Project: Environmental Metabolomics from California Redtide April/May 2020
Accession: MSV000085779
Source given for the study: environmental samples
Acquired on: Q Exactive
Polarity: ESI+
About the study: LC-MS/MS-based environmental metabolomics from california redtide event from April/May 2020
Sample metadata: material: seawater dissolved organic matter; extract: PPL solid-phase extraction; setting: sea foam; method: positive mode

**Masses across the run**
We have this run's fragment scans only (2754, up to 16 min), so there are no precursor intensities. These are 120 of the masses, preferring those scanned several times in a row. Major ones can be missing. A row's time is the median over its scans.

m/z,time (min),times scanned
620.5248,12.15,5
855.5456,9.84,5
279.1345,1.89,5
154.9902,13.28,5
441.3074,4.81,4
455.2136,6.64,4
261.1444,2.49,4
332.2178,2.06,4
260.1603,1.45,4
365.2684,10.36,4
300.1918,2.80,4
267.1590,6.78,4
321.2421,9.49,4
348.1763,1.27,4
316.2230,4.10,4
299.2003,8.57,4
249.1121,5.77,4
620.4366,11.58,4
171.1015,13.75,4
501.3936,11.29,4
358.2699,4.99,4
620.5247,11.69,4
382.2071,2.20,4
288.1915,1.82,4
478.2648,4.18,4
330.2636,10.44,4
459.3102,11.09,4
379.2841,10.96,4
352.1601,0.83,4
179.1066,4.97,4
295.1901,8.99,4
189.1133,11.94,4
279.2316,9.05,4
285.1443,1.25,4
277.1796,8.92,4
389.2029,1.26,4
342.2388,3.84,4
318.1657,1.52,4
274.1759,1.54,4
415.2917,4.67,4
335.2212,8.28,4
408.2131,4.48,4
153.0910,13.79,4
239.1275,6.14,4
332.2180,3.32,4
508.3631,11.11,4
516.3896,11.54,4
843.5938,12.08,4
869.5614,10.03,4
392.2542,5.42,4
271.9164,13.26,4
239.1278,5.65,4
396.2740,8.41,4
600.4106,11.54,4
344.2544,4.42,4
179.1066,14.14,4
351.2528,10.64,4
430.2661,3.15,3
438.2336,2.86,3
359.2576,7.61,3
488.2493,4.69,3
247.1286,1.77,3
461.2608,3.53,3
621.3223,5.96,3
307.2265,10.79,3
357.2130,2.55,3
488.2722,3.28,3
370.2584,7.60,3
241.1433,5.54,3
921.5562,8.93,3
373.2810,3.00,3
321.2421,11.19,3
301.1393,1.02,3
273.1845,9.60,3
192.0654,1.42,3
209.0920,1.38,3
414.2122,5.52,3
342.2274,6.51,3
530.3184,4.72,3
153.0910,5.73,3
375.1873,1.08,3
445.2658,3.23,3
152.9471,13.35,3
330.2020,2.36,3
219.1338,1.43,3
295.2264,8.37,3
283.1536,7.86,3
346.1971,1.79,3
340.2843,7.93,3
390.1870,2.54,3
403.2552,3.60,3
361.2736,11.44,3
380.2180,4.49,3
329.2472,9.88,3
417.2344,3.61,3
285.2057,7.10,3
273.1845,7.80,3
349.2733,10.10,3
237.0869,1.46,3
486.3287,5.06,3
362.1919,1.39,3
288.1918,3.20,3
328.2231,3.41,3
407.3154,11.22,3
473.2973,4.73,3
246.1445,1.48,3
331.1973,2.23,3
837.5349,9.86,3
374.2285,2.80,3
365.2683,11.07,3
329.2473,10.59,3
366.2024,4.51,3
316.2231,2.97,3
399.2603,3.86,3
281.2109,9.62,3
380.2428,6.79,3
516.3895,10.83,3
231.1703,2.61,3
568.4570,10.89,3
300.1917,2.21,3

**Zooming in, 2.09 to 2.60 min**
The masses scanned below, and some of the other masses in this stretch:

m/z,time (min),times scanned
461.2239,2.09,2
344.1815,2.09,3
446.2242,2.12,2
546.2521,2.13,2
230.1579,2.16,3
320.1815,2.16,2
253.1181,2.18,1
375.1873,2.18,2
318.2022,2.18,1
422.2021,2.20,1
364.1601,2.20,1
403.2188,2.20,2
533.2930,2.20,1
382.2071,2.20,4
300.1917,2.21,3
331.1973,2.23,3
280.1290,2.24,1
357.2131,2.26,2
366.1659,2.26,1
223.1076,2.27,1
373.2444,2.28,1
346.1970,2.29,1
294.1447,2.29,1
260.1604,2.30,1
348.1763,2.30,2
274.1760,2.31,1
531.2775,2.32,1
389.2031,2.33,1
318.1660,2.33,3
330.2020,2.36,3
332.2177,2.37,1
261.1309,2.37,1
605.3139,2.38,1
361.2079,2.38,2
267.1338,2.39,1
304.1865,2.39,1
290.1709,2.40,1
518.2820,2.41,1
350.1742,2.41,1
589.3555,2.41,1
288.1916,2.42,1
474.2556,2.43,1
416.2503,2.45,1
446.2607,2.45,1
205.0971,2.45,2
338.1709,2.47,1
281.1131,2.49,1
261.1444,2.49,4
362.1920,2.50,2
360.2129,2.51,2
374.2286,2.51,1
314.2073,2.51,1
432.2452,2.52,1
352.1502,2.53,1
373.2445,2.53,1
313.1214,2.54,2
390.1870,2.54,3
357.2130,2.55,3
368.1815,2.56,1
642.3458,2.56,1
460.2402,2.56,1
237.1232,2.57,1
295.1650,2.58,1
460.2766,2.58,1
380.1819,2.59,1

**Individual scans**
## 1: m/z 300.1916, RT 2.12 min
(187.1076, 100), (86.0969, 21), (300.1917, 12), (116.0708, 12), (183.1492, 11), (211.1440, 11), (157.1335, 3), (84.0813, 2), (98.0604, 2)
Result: Likely formula C14H25N3O4 ([M+H]+, ion C14H26N3O4+). Estimated probability 0.99.
Annotated peaks:
  86.0969 C5H12N+
  116.0708 C5H10NO2+
  183.1492 C10H19N2O+
  187.1076 C8H15N2O3+
  211.1440 C11H19N2O2+
  300.1917 C14H26N3O4+ precursor

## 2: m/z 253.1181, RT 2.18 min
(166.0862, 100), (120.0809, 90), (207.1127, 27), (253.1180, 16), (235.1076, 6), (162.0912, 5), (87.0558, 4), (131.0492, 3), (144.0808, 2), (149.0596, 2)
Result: [M+H]+ of C12H16N2O4. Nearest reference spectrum Ser-phe, NC(CO)C(=O)NC(Cc1ccccc1)C(=O)O; the fit is partial, so an isomer is as likely.
Annotated peaks:
  87.0558 C3H7N2O+
  120.0809 C8H10N+
  131.0492 C9H7O+
  144.0808 C10H10N+
  149.0596 C9H9O2+
  162.0912 C10H12NO+
  166.0862 C9H12NO2+
  207.1127 C11H15N2O2+
  235.1076 C12H15N2O3+
  253.1180 C12H17N2O4+ precursor

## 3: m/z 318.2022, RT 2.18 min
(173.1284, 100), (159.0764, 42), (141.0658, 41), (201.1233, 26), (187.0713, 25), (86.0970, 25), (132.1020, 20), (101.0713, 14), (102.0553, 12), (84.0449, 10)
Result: Likely formula C14H27N3O5 ([M+H]+, ion C14H28N3O5+). Estimated probability 0.96. Class: Polypeptides.
Possible structures for C14H27N3O5 [M+H]+ (probability):
  Thr-Val-Val, CC(C)C(NC(=O)C(NC(=O)C(N)C(C)O)C(C)C)C(=O)O, p=15%
  Ser-Leu-Val, CC(C)CC(NC(=O)C(N)CO)C(=O)NC(C(=O)O)C(C)C, p=3%
  something else, p=82%
Annotated peaks:
  84.0449 C4H6NO+
  86.0970 C5H12N+
  101.0713 C4H9N2O+
  102.0553 C4H8NO2+
  132.1020 C6H14NO2+
  141.0658 C6H9N2O2+
  159.0764 C6H11N2O3+
  173.1284 C8H17N2O2+
  187.0713 C7H11N2O4+
  201.1233 C9H17N2O3+

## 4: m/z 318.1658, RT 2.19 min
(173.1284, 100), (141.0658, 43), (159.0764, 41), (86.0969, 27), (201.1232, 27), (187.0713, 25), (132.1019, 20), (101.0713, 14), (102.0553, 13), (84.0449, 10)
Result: Likely formula C13H23N3O6 ([M+H]+, ion C13H24N3O6+). Estimated probability 0.98.
Annotated peaks:
  84.0449 C4H6NO+
  86.0969 C5H12N+
  101.0713 C4H9N2O+
  102.0553 C4H8NO2+
  132.1019 C6H14NO2+
  141.0658 C6H9N2O2+
  159.0764 C6H11N2O3+
  173.1284 C8H17N2O2+
  187.0713 C7H11N2O4+
  201.1232 C9H17N2O3+

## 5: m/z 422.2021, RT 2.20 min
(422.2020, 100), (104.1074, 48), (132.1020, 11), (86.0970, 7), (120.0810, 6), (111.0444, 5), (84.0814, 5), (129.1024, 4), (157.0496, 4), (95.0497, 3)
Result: Ion formula probably C18H32NO10+. Estimated probability 0.83.
Annotated peaks:
  84.0814 C5H10N+
  86.0970 C5H12N+
  95.0497 C6H7O+
  104.1074 C5H14NO+
  111.0444 C6H7O2+
  120.0810 C8H10N+
  132.1020 C6H14NO2+
  157.0496 C7H9O4+
  422.2020 C18H32NO10+ precursor

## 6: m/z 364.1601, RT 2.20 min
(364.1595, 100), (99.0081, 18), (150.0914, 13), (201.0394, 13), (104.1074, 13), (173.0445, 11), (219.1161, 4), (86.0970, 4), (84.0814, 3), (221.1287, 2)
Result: Small ions: 173.0445 C7H9O5+, 150.0914 C9H12NO+, 104.1074 C5H14NO+, 99.0081 C4H3O3+, 86.0970 C5H12N+, 84.0814 C5H10N+.

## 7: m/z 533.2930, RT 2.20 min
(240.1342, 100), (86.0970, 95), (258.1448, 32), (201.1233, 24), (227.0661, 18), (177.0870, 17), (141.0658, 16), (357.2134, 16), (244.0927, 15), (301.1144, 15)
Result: Likely formula C22H40N6O9 ([M+H]+, ion C22H41N6O9+). Estimated probability 0.77.
Annotated peaks:
  86.0970 C5H12N+
  141.0658 C6H9N2O2+
  177.0870 C6H13N2O4+
  201.1233 C9H17N2O3+
  227.0661 C9H11N2O5+
  240.1342 C11H18N3O3+
  244.0927 C9H14N3O5+
  258.1448 C11H20N3O4+
  301.1144 C11H17N4O6+

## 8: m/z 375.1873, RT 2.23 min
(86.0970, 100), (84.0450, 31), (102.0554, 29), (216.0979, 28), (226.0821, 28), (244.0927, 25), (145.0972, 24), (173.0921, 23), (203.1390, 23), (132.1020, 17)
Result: Likely formula C15H26N4O7 ([M+H]+, ion C15H27N4O7+). Estimated probability 0.95.
Possible structures for C15H26N4O7 [M+H]+ (probability):
  Asn-Glu-Ile, CCC(C)C(NC(=O)C(CCC(=O)O)NC(=O)C(N)CC(N)=O)C(=O)O, p=9%
  Asn-Glu-Leu, CC(C)CC(NC(=O)C(CCC(=O)O)NC(=O)C(N)CC(N)=O)C(=O)O, p=6%
  something else, p=85%
Annotated peaks:
  84.0450 C4H6NO+
  86.0970 C5H12N+
  102.0554 C4H8NO2+
  132.1020 C6H14NO2+
  173.0921 C7H13N2O3+
  203.1390 C9H19N2O3+
  216.0979 C8H14N3O4+
  226.0821 C9H12N3O4+
  244.0927 C9H14N3O5+

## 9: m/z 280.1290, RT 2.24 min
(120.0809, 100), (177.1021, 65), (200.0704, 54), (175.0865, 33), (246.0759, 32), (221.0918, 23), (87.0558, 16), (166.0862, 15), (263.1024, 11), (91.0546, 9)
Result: asparaginyl-phenylalanine, C13H17N3O4, [M+H]+, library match (level 2). SMILES OC(=O)C(Cc1ccccc1)NC(=O)C(N)CC(N)=O. Belongs to Organic acids and derivatives > Carboxylic acids and derivatives.
Annotated peaks:
  87.0558 C3H7N2O+
  91.0546 C7H7+ benzyl/tropylium
  120.0809 C8H10N+ phenylalanine immonium
  166.0862 C9H12NO2+
  175.0865 C10H11N2O+
  177.1021 C10H13N2O+
  200.0704 C12H10NO2+
  221.0918 C11H13N2O3+
  263.1024 C13H15N2O4+

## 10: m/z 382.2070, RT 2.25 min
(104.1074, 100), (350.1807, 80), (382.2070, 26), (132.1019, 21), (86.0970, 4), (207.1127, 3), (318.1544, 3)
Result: Level 4: C16H32NO9+.
Annotated peaks:
  350.1807 C15H28NO8+
  382.2070 C16H32NO9+ precursor

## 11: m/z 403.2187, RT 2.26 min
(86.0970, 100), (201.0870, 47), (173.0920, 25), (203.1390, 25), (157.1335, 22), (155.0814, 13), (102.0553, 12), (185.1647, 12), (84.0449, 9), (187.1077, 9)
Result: Likely formula C17H30N4O7 ([M+H]+, ion C17H31N4O7+). Estimated probability 0.93. Class: Polypeptides.
Annotated peaks:
  84.0449 C4H6NO+
  86.0970 C5H12N+
  102.0553 C4H8NO2+
  155.0814 C7H11N2O2+
  157.1335 C8H17N2O+
  173.0920 C7H13N2O3+
  185.1647 C10H21N2O+
  187.1077 C8H15N2O3+
  201.0870 C8H13N2O4+
  203.1390 C9H19N2O3+

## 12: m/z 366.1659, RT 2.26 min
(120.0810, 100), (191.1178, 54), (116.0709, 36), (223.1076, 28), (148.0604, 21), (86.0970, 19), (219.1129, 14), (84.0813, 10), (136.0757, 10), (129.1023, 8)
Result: Tentatively Ala-Phe-Glu, CC(N)C(=O)NC(Cc1ccccc1)C(=O)NC(CCC(=O)O)C(=O)O or a related isomer (C17H23N3O6, [M+H]+). Estimated probability 0.51.
Possible structures for C17H23N3O6 [M+H]+ (probability):
  Ala-Phe-Glu, CC(N)C(=O)NC(Cc1ccccc1)C(=O)NC(CCC(=O)O)C(=O)O, p=9%
  Phe-Ala-Glu, CC(NC(=O)C(N)Cc1ccccc1)C(=O)NC(CCC(=O)O)C(=O)O, p=8%
  something else, p=83%
Annotated peaks:
  84.0813 C5H10N+
  86.0970 C5H12N+
  116.0709 C5H10NO2+
  120.0810 C8H10N+
  129.1023 C6H13N2O+
  136.0757 C8H10NO+
  148.0604 C5H10NO4+
  191.1178 C11H15N2O+
  219.1129 C12H15N2O2+
  223.1076 C11H15N2O3+

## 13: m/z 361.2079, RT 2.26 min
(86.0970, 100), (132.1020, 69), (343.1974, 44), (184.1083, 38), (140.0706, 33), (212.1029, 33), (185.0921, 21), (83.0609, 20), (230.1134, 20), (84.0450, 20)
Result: Likely formula C15H28N4O6 ([M+H]+, ion C15H29N4O6+). Estimated probability 0.94.
Annotated peaks:
  83.0609 C4H7N2+
  84.0450 C4H6NO+
  86.0970 C5H12N+
  132.1020 C6H14NO2+
  140.0706 C7H10NO2+
  184.1083 C8H14N3O2+
  185.0921 C8H13N2O3+
  212.1029 C9H14N3O3+
  230.1134 C9H16N3O4+
  343.1974 C15H27N4O5+

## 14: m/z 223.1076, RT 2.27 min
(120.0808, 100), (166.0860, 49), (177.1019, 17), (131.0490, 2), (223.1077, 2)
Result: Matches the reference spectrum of Glycyl-L-phenylalanine. Formula C11H14N2O3, ion [M+H]+, structure NCC(=O)NC(Cc1ccccc1)C(=O)O.
Annotated peaks:
  120.0808 C8H10N+ phenylalanine immonium
  131.0490 C9H7O+
  166.0860 C9H12NO2+
  177.1019 C10H13N2O+
  223.1077 C11H15N2O3+ precursor

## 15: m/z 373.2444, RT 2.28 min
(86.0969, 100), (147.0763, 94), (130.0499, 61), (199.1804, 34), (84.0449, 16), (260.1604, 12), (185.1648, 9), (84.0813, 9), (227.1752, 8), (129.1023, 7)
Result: Likely formula C17H32N4O5 ([M+H]+, ion C17H33N4O5+). Estimated probability 0.99.
Annotated peaks:
  84.0449 C4H6NO+
  84.0813 C5H10N+
  86.0969 C5H12N+
  129.1023 C6H13N2O+
  130.0499 C5H8NO3+
  147.0763 C5H11N2O3+
  185.1648 C10H21N2O+
  199.1804 C11H23N2O+
  227.1752 C12H23N2O2+
  260.1604 C11H22N3O4+

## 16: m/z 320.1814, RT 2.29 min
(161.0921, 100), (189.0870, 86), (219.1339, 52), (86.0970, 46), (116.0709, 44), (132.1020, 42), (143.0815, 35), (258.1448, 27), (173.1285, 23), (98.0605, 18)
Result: Likely formula C13H25N3O6 ([M+H]+, ion C13H26N3O6+). Estimated probability 0.98.
Annotated peaks:
  86.0970 C5H12N+
  98.0605 C5H8NO+
  116.0709 C5H10NO2+
  132.1020 C6H14NO2+
  143.0815 C6H11N2O2+
  161.0921 C6H13N2O3+
  173.1285 C8H17N2O2+
  189.0870 C7H13N2O4+
  219.1339 C9H19N2O4+
  258.1448 C11H20N3O4+

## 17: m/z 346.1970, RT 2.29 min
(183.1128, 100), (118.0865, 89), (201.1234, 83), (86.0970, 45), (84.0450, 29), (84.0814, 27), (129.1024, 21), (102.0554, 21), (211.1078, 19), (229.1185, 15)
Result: Tentatively Glu-Val-Val, CC(C)C(NC(=O)C(NC(=O)C(N)CCC(=O)O)C(C)C)C(=O)O or a related isomer (C15H27N3O6, [M+H]+). Estimated probability 0.56. Class: Polypeptides.
Annotated peaks:
  84.0450 C4H6NO+
  84.0814 C5H10N+
  86.0970 C5H12N+
  102.0554 C4H8NO2+
  118.0865 C5H12NO2+
  129.1024 C6H13N2O+
  183.1128 C9H15N2O2+
  201.1234 C9H17N2O3+
  211.1078 C10H15N2O3+
  229.1185 C10H17N2O4+

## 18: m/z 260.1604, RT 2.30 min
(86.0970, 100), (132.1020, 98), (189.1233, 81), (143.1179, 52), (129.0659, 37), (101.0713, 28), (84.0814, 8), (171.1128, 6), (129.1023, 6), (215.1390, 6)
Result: Likely formula C11H21N3O4 ([M+H]+, ion C11H22N3O4+). Estimated probability 1.00.
Possible structures for C11H21N3O4 [M+H]+ (probability):
  Ala-Gly-Leu, CC(C)CC(NC(=O)CNC(=O)C(C)N)C(=O)O, p=45%
  Ala-Gly-Ile, CCC(C)C(NC(=O)CNC(=O)C(C)N)C(=O)O, p=7%
  something else, p=48%
Annotated peaks:
  84.0814 C5H10N+
  86.0970 C5H12N+
  101.0713 C4H9N2O+
  129.0659 C5H9N2O2+
  129.1023 C6H13N2O+
  132.1020 C6H14NO2+
  143.1179 C7H15N2O+
  171.1128 C8H15N2O2+
  189.1233 C8H17N2O3+
  215.1390 C10H19N2O3+

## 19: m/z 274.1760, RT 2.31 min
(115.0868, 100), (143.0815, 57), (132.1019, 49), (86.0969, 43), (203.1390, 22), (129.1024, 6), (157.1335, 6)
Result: Likely formula C12H23N3O4 ([M+H]+, ion C12H24N3O4+). Estimated probability 1.00.
Possible structures for C12H23N3O4 [M+H]+ (probability):
  Ala-Ala-Leu, CC(C)CC(NC(=O)C(C)NC(=O)C(C)N)C(=O)O, p=19%
  Ala-Ala-Ile, CCC(C)C(NC(=O)C(C)NC(=O)C(C)N)C(=O)O, p=14%
  something else, p=67%
Annotated peaks:
  86.0969 C5H12N+
  115.0868 C5H11N2O+
  129.1024 C6H13N2O+
  132.1019 C6H14NO2+
  143.0815 C6H11N2O2+
  157.1335 C8H17N2O+
  203.1390 C9H19N2O3+

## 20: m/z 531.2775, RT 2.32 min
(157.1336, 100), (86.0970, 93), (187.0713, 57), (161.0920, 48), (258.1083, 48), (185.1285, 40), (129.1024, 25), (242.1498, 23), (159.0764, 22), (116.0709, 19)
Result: Small ions: 161.0920 C6H13N2O3+, 159.0764 C6H11N2O3+, 157.1336 C8H17N2O+, 129.1024 C6H13N2O+, 116.0709 C5H10NO2+, 86.0970 C5H12N+.

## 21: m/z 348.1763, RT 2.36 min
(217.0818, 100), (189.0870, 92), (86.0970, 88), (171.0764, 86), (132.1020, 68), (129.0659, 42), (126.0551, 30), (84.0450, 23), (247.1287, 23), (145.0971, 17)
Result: Likely formula C14H25N3O7 ([M+H]+, ion C14H26N3O7+). Estimated probability 0.95.
Annotated peaks:
  84.0450 C4H6NO+
  86.0970 C5H12N+
  126.0551 C6H8NO2+
  129.0659 C5H9N2O2+
  132.1020 C6H14NO2+
  171.0764 C7H11N2O3+
  189.0870 C7H13N2O4+
  217.0818 C8H13N2O5+
  247.1287 C10H19N2O5+

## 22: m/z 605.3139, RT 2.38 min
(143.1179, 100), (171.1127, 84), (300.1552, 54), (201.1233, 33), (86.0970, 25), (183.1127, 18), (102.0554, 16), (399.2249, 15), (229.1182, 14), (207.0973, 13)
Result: Candidate ion formulas, none certain: C25H45N6O11+, score 0.44. Small ions: 171.1127 C8H15N2O2+, 143.1179 C7H15N2O+, 102.0554 C4H8NO2+, 86.0970 C5H12N+.

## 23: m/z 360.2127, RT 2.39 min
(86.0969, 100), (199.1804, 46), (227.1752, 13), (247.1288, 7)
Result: Likely formula C16H29N3O6 ([M+H]+, ion C16H30N3O6+). Estimated probability 1.00.
Possible structures for C16H29N3O6 [M+H]+ (probability):
  Ile-Ile-Asp, CCC(C)C(N)C(=O)NC(C(=O)NC(CC(=O)O)C(=O)O)C(C)CC, p=11%
  Ile-Leu-Asp, CCC(C)C(N)C(=O)NC(CC(C)C)C(=O)NC(CC(=O)O)C(=O)O, p=9%
  Leu-Ile-Asp, CCC(C)C(NC(=O)C(N)CC(C)C)C(=O)NC(CC(=O)O)C(=O)O, p=8%
  Leu-Leu-Asp, CC(C)CC(N)C(=O)NC(CC(C)C)C(=O)NC(CC(=O)O)C(=O)O, p=6%
  something else, p=66%
Annotated peaks:
  86.0969 C5H12N+
  199.1804 C11H23N2O+
  227.1752 C12H23N2O2+
  247.1288 C10H19N2O5+

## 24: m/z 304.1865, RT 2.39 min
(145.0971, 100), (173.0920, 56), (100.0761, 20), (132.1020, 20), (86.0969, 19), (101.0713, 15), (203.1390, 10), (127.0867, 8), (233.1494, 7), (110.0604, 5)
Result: Likely formula C13H25N3O5 ([M+H]+, ion C13H26N3O5+). Estimated probability 0.99. Class: Polypeptides.
Possible structures for C13H25N3O5 [M+H]+ (probability):
  Ala-Thr-Leu, CC(C)CC(NC(=O)C(NC(=O)C(C)N)C(C)O)C(=O)O, p=11%
  Thr-Ala-Leu, CC(C)CC(NC(=O)C(C)NC(=O)C(N)C(C)O)C(=O)O, p=6%
  Ala-Thr-Ile, CCC(C)C(NC(=O)C(NC(=O)C(C)N)C(C)O)C(=O)O, p=4%
  something else, p=79%
Annotated peaks:
  86.0969 C5H12N+
  100.0761 C5H10NO+
  101.0713 C4H9N2O+
  110.0604 C6H8NO+
  127.0867 C6H11N2O+
  132.1020 C6H14NO2+
  173.0920 C7H13N2O3+
  203.1390 C9H19N2O3+
  233.1494 C10H21N2O4+

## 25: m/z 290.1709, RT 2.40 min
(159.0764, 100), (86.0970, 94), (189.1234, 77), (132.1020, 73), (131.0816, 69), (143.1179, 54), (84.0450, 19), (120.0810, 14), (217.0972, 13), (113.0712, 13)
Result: Likely formula C12H23N3O5 ([M+H]+, ion C12H24N3O5+). Estimated probability 0.99. Class: Carboxylic acids and derivatives.
Possible structures for C12H23N3O5 [M+H]+ (probability):
  Thr-Gly-Leu, CC(C)CC(NC(=O)CNC(=O)C(N)C(C)O)C(=O)O, p=6%
  Thr-Gly-Ile, CCC(C)C(NC(=O)CNC(=O)C(N)C(C)O)C(=O)O, p=4%
  something else, p=90%
Annotated peaks:
  84.0450 C4H6NO+
  86.0970 C5H12N+
  113.0712 C5H9N2O+
  120.0810 C8H10N+
  132.1020 C6H14NO2+
  143.1179 C7H15N2O+
  159.0764 C6H11N2O3+
  189.1234 C8H17N2O3+

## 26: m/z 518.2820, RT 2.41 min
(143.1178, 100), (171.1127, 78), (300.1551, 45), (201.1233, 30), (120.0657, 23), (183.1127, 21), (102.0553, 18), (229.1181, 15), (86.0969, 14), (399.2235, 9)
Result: Likely formula C22H39N5O9 ([M+H]+, ion C22H40N5O9+). Estimated probability 0.97. Class: Carboxylic acids and derivatives.
Annotated peaks:
  86.0969 C5H12N+
  102.0553 C4H8NO2+
  120.0657 C4H10NO3+
  143.1178 C7H15N2O+
  171.1127 C8H15N2O2+
  183.1127 C9H15N2O2+
  201.1233 C9H17N2O3+
  229.1181 C10H17N2O4+
  300.1551 C13H22N3O5+
  399.2235 C18H31N4O6+

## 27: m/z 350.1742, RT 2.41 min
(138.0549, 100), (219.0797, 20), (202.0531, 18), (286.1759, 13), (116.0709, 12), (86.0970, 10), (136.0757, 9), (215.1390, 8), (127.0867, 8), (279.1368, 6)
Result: Likely formula C14H27N3O5S ([M+H]+, ion C14H28N3O5S+). Estimated probability 0.81.
Annotated peaks:
  86.0970 C5H12N+
  116.0709 C5H10NO2+
  127.0867 C6H11N2O+
  136.0757 C8H10NO+
  138.0549 C7H8NO2+
  202.0531 C8H12NO3S+
  215.1390 C10H19N2O3+
  219.0797 C8H15N2O3S+
  279.1368 C11H23N2O4S+
  286.1759 C13H24N3O4+

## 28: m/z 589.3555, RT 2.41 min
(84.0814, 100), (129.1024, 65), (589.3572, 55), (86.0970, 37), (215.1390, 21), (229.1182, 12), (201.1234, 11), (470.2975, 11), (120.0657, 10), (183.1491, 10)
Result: Likely formula C26H48N6O9 ([M+H]+, ion C26H49N6O9+). Estimated probability 0.98.
Annotated peaks:
  84.0814 C5H10N+
  86.0970 C5H12N+
  120.0657 C4H10NO3+
  129.1024 C6H13N2O+
  183.1491 C10H19N2O+
  201.1234 C9H17N2O3+
  215.1390 C10H19N2O3+
  229.1182 C10H17N2O4+
  470.2975 C22H40N5O6+
  589.3572 C26H49N6O9+ precursor

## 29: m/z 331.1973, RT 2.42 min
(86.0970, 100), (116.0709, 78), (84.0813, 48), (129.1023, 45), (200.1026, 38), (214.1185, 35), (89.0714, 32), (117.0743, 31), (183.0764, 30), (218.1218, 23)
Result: Ion formula probably C14H27N4O5+. Estimated probability 0.83.
Possible structures for C14H26N4O5 [M+H]+ (probability):
  Ala-Gln-Ile, CCC(C)C(NC(=O)C(CCC(N)=O)NC(=O)C(C)N)C(=O)O, p=17%
  Gln-Ala-Ile, CCC(C)C(NC(=O)C(C)NC(=O)C(N)CCC(N)=O)C(=O)O, p=9%
  Ala-Gln-Leu, CC(C)CC(NC(=O)C(CCC(N)=O)NC(=O)C(C)N)C(=O)O, p=7%
  Ile-Gln-Ala, CCC(C)C(N)C(=O)NC(CCC(N)=O)C(=O)NC(C)C(=O)O, p=7%
  something else, p=60%
Annotated peaks:
  84.0813 C5H10N+
  86.0970 C5H12N+
  89.0714 C3H9N2O+
  116.0709 C5H10NO2+
  129.1023 C6H13N2O+
  183.0764 C8H11N2O3+
  200.1026 C8H14N3O3+
  214.1185 C9H16N3O3+

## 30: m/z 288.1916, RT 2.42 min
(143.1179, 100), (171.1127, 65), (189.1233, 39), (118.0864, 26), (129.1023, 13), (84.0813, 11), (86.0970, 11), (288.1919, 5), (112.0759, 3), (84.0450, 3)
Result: Likely formula C13H25N3O4 ([M+H]+, ion C13H26N3O4+). Estimated probability 0.94.
Possible structures for C13H25N3O4 [M+H]+ (probability):
  Gly-Ile-Val, CCC(C)C(NC(=O)CN)C(=O)NC(C(=O)O)C(C)C, p=23%
  Gly-Leu-Val, CC(C)CC(NC(=O)CN)C(=O)NC(C(=O)O)C(C)C, p=7%
  something else, p=70%
Annotated peaks:
  84.0813 C5H10N+
  86.0970 C5H12N+
  118.0864 C5H12NO2+
  129.1023 C6H13N2O+
  143.1179 C7H15N2O+
  171.1127 C8H15N2O2+
  189.1233 C8H17N2O3+
  288.1919 C13H26N3O4+ precursor

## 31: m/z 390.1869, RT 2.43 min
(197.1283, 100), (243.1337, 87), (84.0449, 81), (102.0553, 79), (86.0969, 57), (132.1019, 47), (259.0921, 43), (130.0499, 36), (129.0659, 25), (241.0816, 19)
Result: Likely formula C16H27N3O8 ([M+H]+, ion C16H28N3O8+). Estimated probability 1.00.
Annotated peaks:
  84.0449 C4H6NO+
  86.0969 C5H12N+
  102.0553 C4H8NO2+
  129.0659 C5H9N2O2+
  130.0499 C5H8NO3+
  132.1019 C6H14NO2+
  197.1283 C10H17N2O2+
  241.0816 C10H13N2O5+
  243.1337 C11H19N2O4+
  259.0921 C10H15N2O6+

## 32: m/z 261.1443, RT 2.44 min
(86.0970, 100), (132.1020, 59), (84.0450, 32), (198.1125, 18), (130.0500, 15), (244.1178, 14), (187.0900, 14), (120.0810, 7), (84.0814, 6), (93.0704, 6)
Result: Level 2: gamma-Glutamylleucine | C11H20N2O5 | [M+H]+ | CC(C)CC(N=C(O)CCC(N)C(=O)O)C(=O)O Regioisomers cannot be ruled out by MS2.
Annotated peaks:
  84.0450 C4H6NO+
  86.0970 C5H12N+
  130.0500 C5H8NO3+
  132.1020 C6H14NO2+
  198.1125 C10H16NO3+
  244.1178 C11H18NO5+

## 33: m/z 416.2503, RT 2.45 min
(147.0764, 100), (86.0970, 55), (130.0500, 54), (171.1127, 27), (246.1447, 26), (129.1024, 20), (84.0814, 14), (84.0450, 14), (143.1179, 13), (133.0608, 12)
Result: Likely formula C18H33N5O6 ([M+H]+, ion C18H34N5O6+). Estimated probability 0.98.
Annotated peaks:
  84.0450 C4H6NO+
  84.0814 C5H10N+
  86.0970 C5H12N+
  129.1024 C6H13N2O+
  130.0500 C5H8NO3+
  133.0608 C4H9N2O3+
  143.1179 C7H15N2O+
  147.0764 C5H11N2O3+
  171.1127 C8H15N2O2+
  246.1447 C10H20N3O4+

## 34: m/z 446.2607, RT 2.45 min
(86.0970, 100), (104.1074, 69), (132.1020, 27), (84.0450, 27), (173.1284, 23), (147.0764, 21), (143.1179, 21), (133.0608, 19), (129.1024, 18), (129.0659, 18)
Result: Ion formula probably C19H36N5O7+. This ion alone may not settle the call. Estimated probability 0.72.
Annotated peaks:
  84.0450 C4H6NO+
  86.0970 C5H12N+
  104.1074 C5H14NO+
  129.0659 C5H9N2O2+
  129.1024 C6H13N2O+
  132.1020 C6H14NO2+
  133.0608 C4H9N2O3+
  143.1179 C7H15N2O+
  147.0764 C5H11N2O3+
  173.1284 C8H17N2O2+

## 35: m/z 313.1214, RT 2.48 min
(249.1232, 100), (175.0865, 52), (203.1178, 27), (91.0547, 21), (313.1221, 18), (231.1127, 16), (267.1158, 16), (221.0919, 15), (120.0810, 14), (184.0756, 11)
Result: Likely formula C14H20N2O4S ([M+H]+, ion C14H21N2O4S+). Estimated probability 0.97. Class: Carboxylic acids and derivatives.
Possible structures for C14H20N2O4S [M+H]+ (probability):
  CS(=O)CCC(N)C(=O)NC(Cc1ccccc1)C(=O)O (in silico), p=22%
  something else, p=78%
Annotated peaks:
  91.0547 C7H7+
  120.0810 C8H10N+
  175.0865 C10H11N2O+
  184.0756 C12H10NO+
  203.1178 C12H15N2O+
  221.0919 C11H13N2O3+
  231.1127 C13H15N2O2+
  249.1232 C13H17N2O3+
  267.1158 C13H19N2O2S+
  313.1221 C14H21N2O4S+ precursor

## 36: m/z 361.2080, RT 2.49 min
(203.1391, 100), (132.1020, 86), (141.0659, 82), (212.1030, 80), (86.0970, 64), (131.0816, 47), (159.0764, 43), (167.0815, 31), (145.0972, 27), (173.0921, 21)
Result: Likely formula C15H28N4O6 ([M+H]+, ion C15H29N4O6+). Estimated probability 0.99. Class: Polypeptides.
Annotated peaks:
  86.0970 C5H12N+
  132.1020 C6H14NO2+
  141.0659 C6H9N2O2+
  159.0764 C6H11N2O3+
  167.0815 C8H11N2O2+
  173.0921 C7H13N2O3+
  203.1391 C9H19N2O3+
  212.1030 C9H14N3O3+

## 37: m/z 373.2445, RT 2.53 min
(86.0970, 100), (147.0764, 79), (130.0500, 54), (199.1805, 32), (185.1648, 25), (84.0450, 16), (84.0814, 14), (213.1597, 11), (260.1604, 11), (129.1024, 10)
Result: Likely formula C17H32N4O5 ([M+H]+, ion C17H33N4O5+). Estimated probability 0.99.
Annotated peaks:
  84.0450 C4H6NO+
  84.0814 C5H10N+
  86.0970 C5H12N+
  129.1024 C6H13N2O+
  130.0500 C5H8NO3+
  147.0764 C5H11N2O3+
  185.1648 C10H21N2O+
  199.1805 C11H23N2O+
  213.1597 C11H21N2O2+
  260.1604 C11H22N3O4+

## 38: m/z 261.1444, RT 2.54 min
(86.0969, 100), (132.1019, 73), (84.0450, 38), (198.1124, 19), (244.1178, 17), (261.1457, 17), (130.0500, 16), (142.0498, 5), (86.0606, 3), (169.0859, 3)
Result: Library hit: gamma-Glutamylleucine; C11H20N2O5; [M+H]+; CC(C)CC(N=C(O)CCC(N)C(=O)O)C(=O)O. No standard was run, so an isomer is possible. Compound class: Organic acids and derivatives > Carboxylic acids and derivatives.
Annotated peaks:
  84.0450 C4H6NO+
  86.0606 C4H8NO+
  86.0969 C5H12N+
  130.0500 C5H8NO3+
  132.1019 C6H14NO2+
  142.0498 C6H8NO3+
  169.0859 C9H13O3+
  198.1124 C10H16NO3+
  244.1178 C11H18NO5+
  261.1457 C11H21N2O5+ precursor

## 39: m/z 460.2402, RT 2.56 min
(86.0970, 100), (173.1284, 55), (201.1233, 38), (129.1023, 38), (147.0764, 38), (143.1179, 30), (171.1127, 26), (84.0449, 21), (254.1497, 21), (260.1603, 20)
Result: Likely formula C19H33N5O8 ([M+H]+, ion C19H34N5O8+). Estimated probability 0.88.
Annotated peaks:
  84.0449 C4H6NO+
  86.0970 C5H12N+
  129.1023 C6H13N2O+
  143.1179 C7H15N2O+
  147.0764 C5H11N2O3+
  171.1127 C8H15N2O2+
  173.1284 C8H17N2O2+
  201.1233 C9H17N2O3+
  254.1497 C12H20N3O3+
  260.1603 C11H22N3O4+

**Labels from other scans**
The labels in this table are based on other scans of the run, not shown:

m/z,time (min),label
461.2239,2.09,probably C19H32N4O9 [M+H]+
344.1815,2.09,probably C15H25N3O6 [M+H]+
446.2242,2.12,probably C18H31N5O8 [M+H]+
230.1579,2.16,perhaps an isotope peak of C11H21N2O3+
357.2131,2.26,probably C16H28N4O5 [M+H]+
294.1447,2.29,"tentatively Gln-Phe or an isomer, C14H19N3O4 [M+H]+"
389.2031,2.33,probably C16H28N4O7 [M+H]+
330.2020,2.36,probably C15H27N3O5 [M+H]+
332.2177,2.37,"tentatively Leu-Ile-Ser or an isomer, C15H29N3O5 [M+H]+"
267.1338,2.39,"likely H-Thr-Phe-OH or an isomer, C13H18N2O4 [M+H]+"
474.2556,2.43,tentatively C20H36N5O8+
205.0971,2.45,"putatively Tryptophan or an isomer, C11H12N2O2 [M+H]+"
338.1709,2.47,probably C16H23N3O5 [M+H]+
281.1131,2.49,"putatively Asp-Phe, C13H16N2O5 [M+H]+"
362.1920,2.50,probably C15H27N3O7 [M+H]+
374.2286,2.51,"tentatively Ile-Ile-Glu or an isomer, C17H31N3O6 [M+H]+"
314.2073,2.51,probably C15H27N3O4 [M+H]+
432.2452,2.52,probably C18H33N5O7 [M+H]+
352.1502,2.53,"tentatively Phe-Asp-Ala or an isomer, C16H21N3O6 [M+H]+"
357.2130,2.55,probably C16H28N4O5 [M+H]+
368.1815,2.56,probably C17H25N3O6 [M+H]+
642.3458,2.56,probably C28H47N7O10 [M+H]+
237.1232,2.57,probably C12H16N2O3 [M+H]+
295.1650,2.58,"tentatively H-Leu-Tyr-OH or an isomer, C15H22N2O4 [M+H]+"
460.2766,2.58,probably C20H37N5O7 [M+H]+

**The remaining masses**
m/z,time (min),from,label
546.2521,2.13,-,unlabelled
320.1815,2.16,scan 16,probably C13H25N3O6 [M+H]+
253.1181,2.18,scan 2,"tentatively Ser-phe or an isomer, C12H16N2O4 [M+H]+"
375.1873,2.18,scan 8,probably C15H26N4O7 [M+H]+
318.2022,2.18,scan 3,probably C14H27N3O5 [M+H]+
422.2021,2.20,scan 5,tentatively C18H32NO10+
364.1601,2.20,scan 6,unlabelled
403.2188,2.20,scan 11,probably C17H30N4O7 [M+H]+
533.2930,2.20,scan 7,probably C22H40N6O9 [M+H]+
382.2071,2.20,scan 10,C16H32NO9+
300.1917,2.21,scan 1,probably C14H25N3O4 [M+H]+
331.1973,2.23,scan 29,tentatively C14H27N4O5+
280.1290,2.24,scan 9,"putatively asparaginyl-phenylalanine, C13H17N3O4 [M+H]+"
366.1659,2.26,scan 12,"tentatively Ala-Phe-Glu or an isomer, C17H23N3O6 [M+H]+"
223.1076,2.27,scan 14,"putatively Glycyl-L-phenylalanine, C11H14N2O3 [M+H]+"
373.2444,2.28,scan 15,probably C17H32N4O5 [M+H]+
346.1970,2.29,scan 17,"tentatively Glu-Val-Val or an isomer, C15H27N3O6 [M+H]+"
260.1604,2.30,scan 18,probably C11H21N3O4 [M+H]+
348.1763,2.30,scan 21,probably C14H25N3O7 [M+H]+
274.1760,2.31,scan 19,probably C12H23N3O4 [M+H]+
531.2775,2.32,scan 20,unlabelled
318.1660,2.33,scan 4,probably C13H23N3O6 [M+H]+
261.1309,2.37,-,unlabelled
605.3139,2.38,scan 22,unlabelled
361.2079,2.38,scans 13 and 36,probably C15H28N4O6 [M+H]+
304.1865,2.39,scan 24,probably C13H25N3O5 [M+H]+
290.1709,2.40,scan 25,probably C12H23N3O5 [M+H]+
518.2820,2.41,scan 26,probably C22H39N5O9 [M+H]+
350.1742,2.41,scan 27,probably C14H27N3O5S [M+H]+
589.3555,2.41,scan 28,probably C26H48N6O9 [M+H]+
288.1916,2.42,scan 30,probably C13H25N3O4 [M+H]+
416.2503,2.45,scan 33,probably C18H33N5O6 [M+H]+
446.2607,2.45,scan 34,tentatively C19H36N5O7+
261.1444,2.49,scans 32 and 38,"putatively gamma-Glutamylleucine or an isomer, C11H20N2O5 [M+H]+"
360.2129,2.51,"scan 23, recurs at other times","probably C16H29N3O6 [M+H]+ (perhaps background, or a peak's tail)"
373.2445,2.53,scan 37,probably C17H32N4O5 [M+H]+
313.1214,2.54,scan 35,probably C14H20N2O4S [M+H]+
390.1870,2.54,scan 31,probably C16H27N3O8 [M+H]+
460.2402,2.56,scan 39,probably C19H33N5O8 [M+H]+
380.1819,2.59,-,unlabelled